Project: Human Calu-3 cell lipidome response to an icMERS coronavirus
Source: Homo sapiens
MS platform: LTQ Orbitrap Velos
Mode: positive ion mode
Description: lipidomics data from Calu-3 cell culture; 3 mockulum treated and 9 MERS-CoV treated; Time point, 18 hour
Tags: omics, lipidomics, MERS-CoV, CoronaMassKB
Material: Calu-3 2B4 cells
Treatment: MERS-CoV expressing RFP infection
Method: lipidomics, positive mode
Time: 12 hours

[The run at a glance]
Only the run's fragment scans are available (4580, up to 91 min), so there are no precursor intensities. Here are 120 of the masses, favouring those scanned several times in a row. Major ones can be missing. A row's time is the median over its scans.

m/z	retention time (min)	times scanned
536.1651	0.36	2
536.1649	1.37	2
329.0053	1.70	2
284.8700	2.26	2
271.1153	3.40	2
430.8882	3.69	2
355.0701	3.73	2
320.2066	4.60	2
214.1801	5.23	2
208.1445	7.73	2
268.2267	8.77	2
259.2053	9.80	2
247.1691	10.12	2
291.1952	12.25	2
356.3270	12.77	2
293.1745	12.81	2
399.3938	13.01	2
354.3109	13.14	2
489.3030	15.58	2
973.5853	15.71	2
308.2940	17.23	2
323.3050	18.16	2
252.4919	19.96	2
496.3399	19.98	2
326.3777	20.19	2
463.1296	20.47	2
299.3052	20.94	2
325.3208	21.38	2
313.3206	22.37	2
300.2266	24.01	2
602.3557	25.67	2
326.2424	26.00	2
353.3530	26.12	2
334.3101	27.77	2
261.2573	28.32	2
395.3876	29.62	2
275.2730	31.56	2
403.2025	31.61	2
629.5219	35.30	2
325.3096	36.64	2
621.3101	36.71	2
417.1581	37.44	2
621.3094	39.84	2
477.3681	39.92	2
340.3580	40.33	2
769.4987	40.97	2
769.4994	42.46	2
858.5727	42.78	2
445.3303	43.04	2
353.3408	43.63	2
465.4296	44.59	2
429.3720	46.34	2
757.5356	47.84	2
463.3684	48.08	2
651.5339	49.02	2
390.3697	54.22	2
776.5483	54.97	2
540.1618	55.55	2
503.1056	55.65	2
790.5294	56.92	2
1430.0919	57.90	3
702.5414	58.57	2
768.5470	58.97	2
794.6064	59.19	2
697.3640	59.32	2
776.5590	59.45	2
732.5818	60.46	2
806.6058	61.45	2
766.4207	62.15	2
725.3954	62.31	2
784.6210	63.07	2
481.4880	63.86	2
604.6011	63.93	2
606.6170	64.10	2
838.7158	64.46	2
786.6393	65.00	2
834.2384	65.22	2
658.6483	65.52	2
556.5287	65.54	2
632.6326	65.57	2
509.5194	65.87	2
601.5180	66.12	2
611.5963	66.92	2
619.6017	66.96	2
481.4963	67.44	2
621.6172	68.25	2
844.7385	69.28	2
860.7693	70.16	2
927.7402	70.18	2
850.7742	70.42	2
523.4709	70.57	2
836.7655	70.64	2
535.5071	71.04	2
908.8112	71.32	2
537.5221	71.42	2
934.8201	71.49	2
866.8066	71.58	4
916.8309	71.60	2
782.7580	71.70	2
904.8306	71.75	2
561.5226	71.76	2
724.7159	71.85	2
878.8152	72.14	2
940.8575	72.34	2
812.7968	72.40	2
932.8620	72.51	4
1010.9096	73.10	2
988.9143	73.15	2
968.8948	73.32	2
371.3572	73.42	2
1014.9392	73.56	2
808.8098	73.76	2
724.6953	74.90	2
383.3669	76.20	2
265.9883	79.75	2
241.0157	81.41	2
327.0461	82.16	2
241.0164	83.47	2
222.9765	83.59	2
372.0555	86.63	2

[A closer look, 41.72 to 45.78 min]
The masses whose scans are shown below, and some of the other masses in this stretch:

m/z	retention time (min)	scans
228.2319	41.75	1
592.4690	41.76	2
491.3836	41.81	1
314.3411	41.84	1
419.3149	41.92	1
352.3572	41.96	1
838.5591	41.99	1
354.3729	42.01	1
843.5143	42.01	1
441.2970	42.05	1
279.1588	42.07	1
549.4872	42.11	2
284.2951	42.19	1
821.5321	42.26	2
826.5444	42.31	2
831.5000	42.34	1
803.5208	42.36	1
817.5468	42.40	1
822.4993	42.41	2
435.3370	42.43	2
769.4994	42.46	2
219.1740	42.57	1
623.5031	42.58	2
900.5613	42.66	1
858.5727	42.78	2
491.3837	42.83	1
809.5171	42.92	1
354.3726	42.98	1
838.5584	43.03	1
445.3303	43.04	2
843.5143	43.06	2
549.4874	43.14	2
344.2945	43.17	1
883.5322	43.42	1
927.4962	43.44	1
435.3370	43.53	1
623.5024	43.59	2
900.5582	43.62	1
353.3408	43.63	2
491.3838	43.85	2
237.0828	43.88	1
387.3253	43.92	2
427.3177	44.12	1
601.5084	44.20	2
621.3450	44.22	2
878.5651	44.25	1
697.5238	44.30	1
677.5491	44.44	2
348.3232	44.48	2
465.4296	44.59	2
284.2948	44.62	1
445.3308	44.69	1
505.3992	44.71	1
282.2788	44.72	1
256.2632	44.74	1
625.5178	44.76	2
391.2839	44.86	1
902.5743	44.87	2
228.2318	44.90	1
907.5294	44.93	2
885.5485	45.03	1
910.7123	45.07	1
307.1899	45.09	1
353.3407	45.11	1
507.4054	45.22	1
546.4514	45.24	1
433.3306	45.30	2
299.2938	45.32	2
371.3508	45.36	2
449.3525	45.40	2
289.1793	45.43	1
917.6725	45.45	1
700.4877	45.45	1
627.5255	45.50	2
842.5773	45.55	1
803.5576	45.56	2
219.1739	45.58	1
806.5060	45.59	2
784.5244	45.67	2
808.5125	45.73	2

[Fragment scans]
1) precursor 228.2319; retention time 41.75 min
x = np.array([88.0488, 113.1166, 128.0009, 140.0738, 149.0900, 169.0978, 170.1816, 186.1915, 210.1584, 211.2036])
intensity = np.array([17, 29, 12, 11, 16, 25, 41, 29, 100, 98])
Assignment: Tentative composition C14H30NO+. Much of the strong signal is not assigned to this ion.

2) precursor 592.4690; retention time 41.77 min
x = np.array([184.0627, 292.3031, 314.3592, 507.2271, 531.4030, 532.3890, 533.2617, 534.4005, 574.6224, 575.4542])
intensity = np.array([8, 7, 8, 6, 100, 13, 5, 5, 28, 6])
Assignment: C32H67NO6P+; most likely C32H66NO6P as [M+H]+. No structure assigned. A better scan would help confirm this.

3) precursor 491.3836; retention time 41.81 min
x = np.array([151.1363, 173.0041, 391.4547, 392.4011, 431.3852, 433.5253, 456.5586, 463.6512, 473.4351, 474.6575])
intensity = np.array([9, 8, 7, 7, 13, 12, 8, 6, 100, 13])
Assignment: Tentative composition C29H51N2O4+. A better scan would help confirm this. Much of the strong signal is not assigned to this ion.

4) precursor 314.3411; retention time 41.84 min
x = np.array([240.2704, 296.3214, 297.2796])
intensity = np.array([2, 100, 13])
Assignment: Tentative composition C20H44NO+. A better scan would help confirm this. Much of the strong signal is not assigned to this ion.

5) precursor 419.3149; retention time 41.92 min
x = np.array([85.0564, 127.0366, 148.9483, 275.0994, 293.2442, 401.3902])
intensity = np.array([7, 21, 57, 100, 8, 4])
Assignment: Tentative composition C26H43O4+. Much of the strong signal is not assigned to this ion.

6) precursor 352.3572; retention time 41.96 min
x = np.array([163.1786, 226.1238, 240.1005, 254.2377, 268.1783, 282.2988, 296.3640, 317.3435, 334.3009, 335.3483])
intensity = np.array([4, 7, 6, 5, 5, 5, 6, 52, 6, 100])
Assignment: Composition C23H46NO+; not identified further. A better scan would help confirm this. Much of the strong signal is not assigned to this ion.

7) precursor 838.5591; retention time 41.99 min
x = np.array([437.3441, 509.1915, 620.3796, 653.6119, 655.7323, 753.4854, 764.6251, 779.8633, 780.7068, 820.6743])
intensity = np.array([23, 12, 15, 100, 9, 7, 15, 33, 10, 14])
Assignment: Tentative composition C46H81NO10P+. A better scan would help confirm this.

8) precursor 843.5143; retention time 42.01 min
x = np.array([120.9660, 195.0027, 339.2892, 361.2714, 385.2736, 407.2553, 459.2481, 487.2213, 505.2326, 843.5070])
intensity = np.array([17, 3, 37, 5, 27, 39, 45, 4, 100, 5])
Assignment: Tentative composition C46H77NaO10P+.
Peaks:
- 843.5070: C46H77NaO10P+ (precursor)
- 459.2481: C21H41NaO7P+
- 385.2736: C25H37O3+
- 361.2714: C21H38NaO3+
- 339.2892: C21H39O3+

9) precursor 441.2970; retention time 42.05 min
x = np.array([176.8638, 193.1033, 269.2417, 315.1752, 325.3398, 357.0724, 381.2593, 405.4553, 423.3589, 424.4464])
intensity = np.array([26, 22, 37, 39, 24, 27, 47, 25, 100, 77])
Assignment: Tentative composition C26H42NaO4+. A better scan would help confirm this.

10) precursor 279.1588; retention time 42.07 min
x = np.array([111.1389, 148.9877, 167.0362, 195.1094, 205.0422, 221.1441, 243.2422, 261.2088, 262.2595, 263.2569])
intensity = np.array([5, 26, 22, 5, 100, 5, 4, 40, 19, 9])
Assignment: Composition C16H23O4+; not identified further. A better scan would help confirm this. Much of the strong signal is not assigned to this ion.

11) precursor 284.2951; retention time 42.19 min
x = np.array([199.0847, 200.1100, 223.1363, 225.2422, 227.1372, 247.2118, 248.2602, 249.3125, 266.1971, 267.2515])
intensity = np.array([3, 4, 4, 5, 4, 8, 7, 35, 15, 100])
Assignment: Tentative composition C18H38NO+. A better scan would help confirm this. Much of the strong signal is not assigned to this ion.

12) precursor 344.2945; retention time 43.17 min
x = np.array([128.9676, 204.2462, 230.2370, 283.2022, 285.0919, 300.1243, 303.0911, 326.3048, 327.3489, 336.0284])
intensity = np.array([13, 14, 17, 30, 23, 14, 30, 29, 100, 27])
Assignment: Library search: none. No confident formula.

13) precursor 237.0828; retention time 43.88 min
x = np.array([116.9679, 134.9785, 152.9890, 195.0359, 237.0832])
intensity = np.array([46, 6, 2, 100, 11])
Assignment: Likely inorganic or metal-containing ion.

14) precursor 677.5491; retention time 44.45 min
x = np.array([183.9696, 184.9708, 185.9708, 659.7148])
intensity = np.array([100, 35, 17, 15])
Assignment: Likely inorganic or metal-containing ion.

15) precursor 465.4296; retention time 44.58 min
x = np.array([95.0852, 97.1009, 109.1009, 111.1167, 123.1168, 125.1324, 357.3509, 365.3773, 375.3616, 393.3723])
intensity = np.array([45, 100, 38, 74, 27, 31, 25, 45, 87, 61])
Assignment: Tentative composition C30H57O3+.
Peaks:
- 393.3723: C26H49O2+
- 375.3616: C26H47O+
- 365.3773: C25H49O+
- 125.1324: C9H17+
- 123.1168: C9H15+
- 111.1167: C8H15+
- 109.1009: C8H13+
- 97.1009: C7H13+
- 95.0852: C7H11+

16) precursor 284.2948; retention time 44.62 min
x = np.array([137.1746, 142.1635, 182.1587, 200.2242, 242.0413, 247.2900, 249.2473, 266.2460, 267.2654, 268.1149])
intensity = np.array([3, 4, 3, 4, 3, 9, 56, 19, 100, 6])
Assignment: Tentative composition C18H38NO+.

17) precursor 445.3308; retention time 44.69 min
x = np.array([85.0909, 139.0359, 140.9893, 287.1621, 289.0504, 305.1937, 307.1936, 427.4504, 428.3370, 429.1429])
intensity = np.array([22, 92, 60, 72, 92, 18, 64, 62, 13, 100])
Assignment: Tentative composition C28H45O4+. A better scan would help confirm this. Much of the strong signal is not assigned to this ion.

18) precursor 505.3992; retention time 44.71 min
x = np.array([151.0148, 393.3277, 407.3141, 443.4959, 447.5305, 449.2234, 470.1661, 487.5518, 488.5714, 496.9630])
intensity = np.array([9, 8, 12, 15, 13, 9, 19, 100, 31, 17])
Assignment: Tentative composition C30H53N2O4+. A better scan would help confirm this.

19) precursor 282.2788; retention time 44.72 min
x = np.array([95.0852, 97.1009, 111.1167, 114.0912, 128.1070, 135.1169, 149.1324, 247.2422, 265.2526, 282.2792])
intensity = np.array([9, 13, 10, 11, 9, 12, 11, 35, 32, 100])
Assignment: A weak lead: FA 18:1 amide, C18H35NO, [M+H]+.
Peaks:
- 282.2792: C18H36NO+ (precursor)
- 265.2526: C18H33O+
- 247.2422: C18H31+
- 149.1324: C11H17+
- 135.1169: C10H15+
- 128.1070: C7H14NO+
- 114.0912: C6H12NO+
- 111.1167: C8H15+
- 97.1009: C7H13+
- 95.0852: C7H11+

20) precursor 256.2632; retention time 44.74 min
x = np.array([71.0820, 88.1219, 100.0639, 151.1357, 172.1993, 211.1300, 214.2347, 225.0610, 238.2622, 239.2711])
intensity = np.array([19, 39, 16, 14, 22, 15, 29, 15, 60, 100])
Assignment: Tentative composition C16H34NO+. Much of the strong signal is not assigned to this ion.

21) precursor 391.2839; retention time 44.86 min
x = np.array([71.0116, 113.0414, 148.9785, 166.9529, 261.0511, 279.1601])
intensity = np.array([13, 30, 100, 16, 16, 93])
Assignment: Tentative composition C24H39O4+. A better scan would help confirm this. Much of the strong signal is not assigned to this ion.

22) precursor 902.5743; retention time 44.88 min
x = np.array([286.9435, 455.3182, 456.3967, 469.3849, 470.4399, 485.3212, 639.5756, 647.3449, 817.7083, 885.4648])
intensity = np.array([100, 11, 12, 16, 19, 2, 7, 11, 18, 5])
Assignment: Lipid PI 38:5 (C47H81O13P, [M+NH4]+); chains and positions are not fixed. Another ion of the same compound would help confirm this.
Peaks:
- 647.3449: C31H54NO11P+•
- 455.3182: C32H41NO+•
- 286.9435: C5H4O12P+

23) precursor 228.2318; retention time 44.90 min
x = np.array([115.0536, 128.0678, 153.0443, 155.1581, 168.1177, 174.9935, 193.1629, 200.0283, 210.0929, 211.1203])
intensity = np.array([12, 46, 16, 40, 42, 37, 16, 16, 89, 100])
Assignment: Tentative composition C14H30NO+. A better scan would help confirm this. Much of the strong signal is not assigned to this ion.

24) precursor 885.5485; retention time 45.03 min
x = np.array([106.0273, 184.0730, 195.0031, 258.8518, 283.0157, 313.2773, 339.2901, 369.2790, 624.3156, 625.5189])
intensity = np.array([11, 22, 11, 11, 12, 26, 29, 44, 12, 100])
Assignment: Likely the lipid PI 38:5 (C47H81O13P, [M+H]+).
Peaks:
- 369.2790: C25H37O2+
- 339.2901: C21H39O3+
- 283.0157: C15H8O4P+

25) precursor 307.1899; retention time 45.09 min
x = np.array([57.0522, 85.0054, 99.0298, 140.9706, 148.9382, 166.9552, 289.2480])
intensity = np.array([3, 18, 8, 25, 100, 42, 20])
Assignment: Composition C18H27O4+; not identified further. A better scan would help confirm this. Much of the strong signal is not assigned to this ion.

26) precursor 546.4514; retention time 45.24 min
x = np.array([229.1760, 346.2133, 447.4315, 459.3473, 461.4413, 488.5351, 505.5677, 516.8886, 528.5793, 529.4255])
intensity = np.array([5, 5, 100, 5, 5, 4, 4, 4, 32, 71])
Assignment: Tentative composition C34H60NO4+.

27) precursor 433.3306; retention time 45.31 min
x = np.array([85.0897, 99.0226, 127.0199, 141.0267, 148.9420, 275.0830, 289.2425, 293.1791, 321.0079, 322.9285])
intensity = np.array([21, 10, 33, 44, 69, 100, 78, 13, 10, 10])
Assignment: Tentative composition C27H45O4+. A better scan would help confirm this. Much of the strong signal is not assigned to this ion.

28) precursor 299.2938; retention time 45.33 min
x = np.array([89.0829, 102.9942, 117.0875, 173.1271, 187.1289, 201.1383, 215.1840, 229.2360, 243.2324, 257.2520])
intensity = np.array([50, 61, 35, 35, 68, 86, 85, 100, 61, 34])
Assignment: Tentative composition C19H39O2+. Much of the strong signal is not assigned to this ion.

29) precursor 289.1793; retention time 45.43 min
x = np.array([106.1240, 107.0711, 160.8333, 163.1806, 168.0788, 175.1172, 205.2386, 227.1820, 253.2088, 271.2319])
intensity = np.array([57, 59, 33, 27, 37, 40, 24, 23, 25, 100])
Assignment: Tentative composition C18H25O3+. A better scan would help confirm this. Much of the strong signal is not assigned to this ion.

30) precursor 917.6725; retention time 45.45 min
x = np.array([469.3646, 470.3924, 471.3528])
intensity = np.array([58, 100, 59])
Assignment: A weak lead: PE 48:8, C53H90NO8P, [M+NH4]+.

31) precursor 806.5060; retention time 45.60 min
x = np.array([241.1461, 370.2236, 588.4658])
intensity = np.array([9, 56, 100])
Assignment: C48H69N3NaO6+; most likely C48H69N3O6 as [M+Na]+. No structure assigned. A better scan would help confirm this.

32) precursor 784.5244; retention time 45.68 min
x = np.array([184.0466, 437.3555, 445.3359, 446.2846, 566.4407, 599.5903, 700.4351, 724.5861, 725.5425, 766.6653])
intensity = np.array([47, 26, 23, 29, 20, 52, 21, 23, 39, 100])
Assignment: Comes out with scan 31, and the two masses fit one molecule, C48H69N3O6, as [M+Na]+ there and [M+H]+ here. The ion is then C48H70N3O6+.

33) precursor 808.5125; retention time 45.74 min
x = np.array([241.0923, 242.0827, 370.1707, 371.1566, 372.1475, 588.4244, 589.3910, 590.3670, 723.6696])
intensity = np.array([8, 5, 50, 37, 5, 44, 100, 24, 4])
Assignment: Tentative composition C48H69N3NaO6+. What was isolated is the M+2 isotope of that ion.

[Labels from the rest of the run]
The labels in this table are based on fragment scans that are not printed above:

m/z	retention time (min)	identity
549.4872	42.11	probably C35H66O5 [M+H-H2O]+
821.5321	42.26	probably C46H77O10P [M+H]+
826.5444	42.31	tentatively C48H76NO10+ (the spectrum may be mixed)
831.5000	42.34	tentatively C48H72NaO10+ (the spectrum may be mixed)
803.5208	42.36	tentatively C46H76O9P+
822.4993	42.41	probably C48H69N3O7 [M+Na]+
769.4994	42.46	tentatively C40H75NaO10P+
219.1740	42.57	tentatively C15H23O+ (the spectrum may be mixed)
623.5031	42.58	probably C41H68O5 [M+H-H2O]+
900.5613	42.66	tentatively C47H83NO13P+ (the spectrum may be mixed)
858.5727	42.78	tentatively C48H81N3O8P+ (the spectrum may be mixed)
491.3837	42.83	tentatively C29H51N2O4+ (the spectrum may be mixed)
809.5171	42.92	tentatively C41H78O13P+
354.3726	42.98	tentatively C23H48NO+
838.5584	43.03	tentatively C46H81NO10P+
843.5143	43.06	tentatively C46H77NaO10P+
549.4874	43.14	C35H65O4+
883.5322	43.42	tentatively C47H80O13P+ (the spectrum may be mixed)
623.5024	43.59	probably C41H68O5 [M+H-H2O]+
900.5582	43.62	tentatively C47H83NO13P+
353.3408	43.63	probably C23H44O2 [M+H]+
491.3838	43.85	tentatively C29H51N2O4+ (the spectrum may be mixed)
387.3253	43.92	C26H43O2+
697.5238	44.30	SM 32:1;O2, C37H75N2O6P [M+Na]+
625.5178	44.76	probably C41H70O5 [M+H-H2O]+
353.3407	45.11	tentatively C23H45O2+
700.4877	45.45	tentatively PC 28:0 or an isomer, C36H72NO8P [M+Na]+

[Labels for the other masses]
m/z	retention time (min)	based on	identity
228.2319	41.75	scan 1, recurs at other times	tentatively C14H30NO+ (the spectrum may be mixed) (perhaps background, or a peak's tail)
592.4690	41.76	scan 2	probably C32H66NO6P [M+H]+
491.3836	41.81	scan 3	tentatively C29H51N2O4+ (the spectrum may be mixed)
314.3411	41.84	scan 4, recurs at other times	tentatively C20H44NO+ (the spectrum may be mixed) (perhaps background, or a peak's tail)
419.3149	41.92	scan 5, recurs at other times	tentatively C26H43O4+ (the spectrum may be mixed) (perhaps background, or a peak's tail)
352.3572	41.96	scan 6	probably C23H46NO+ (the spectrum may be mixed)
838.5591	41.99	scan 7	tentatively C46H81NO10P+
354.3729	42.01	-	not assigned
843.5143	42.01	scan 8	tentatively C46H77NaO10P+
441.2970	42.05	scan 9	tentatively C26H42NaO4+
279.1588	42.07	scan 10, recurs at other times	probably C16H23O4+ (the spectrum may be mixed) (perhaps background, or a peak's tail)
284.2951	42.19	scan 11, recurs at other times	tentatively C18H38NO+ (the spectrum may be mixed) (perhaps background, or a peak's tail)
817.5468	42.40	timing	probably [M+NH4]+ of the molecule that gives 822.4993 (C48H69N3O7)
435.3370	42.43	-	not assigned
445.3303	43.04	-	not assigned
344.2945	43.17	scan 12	not assigned
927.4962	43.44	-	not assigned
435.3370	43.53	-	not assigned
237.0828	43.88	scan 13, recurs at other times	probably an inorganic or metal-containing ion (perhaps background, or a peak's tail)
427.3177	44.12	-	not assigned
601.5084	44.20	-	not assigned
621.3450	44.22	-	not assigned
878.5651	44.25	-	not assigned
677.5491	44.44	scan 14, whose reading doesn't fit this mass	not assigned
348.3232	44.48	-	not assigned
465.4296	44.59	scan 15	tentatively C30H57O3+
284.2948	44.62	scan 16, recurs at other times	tentatively C18H38NO+ (perhaps background, or a peak's tail)
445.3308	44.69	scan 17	tentatively C28H45O4+ (the spectrum may be mixed)
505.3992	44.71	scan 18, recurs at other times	tentatively C30H53N2O4+ (perhaps background, or a peak's tail)
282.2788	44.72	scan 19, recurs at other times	tentatively FA 18:1 amide, C18H35NO [M+H]+, usually a lab contaminant (perhaps background, or a peak's tail)
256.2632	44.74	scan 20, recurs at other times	tentatively C16H34NO+ (the spectrum may be mixed) (perhaps background, or a peak's tail)
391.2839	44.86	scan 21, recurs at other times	tentatively C24H39O4+ (the spectrum may be mixed) (perhaps background, or a peak's tail)
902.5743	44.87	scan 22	likely PI 38:5, C47H81O13P [M+NH4]+
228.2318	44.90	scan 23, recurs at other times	tentatively C14H30NO+ (the spectrum may be mixed) (perhaps background, or a peak's tail)
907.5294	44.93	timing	probably [M+Na]+ of the molecule that gives 902.5743 (likely PI 38:5)
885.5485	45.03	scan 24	likely PI 38:5, C47H81O13P [M+H]+
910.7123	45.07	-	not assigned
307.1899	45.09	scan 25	probably C18H27O4+ (the spectrum may be mixed)
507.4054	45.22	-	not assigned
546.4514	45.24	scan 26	tentatively C34H60NO4+
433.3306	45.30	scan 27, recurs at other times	tentatively C27H45O4+ (the spectrum may be mixed) (perhaps background, or a peak's tail)
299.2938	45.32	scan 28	tentatively C19H39O2+ (the spectrum may be mixed)
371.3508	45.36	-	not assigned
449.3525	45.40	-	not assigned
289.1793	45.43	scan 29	tentatively C18H25O3+ (the spectrum may be mixed)
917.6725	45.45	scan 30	tentatively PE 48:8, C53H90NO8P [M+NH4]+
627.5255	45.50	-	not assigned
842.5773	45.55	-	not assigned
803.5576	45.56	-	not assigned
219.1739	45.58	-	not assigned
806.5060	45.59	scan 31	probably C48H69N3O6 [M+Na]+
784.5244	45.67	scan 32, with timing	probably [M+H]+ of the molecule that gives 806.5060 (C48H69N3O6)
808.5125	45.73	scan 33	perhaps an isotope peak of C48H69N3NaO6+

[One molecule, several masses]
- At 42.41 min, 2 masses probably come from one molecule, C48H69N3O7: 822.4993 [M+Na]+ and 817.5468 [M+NH4]+.
- At 44.87 min, 2 masses probably come from one molecule, likely PI 38:5 (C47H81O13P): 902.5743 [M+NH4]+ and 907.5294 [M+Na]+.
- At 45.59 min, 2 masses probably come from one molecule, C48H69N3O6: 806.5060 [M+Na]+ and 784.5244 [M+H]+.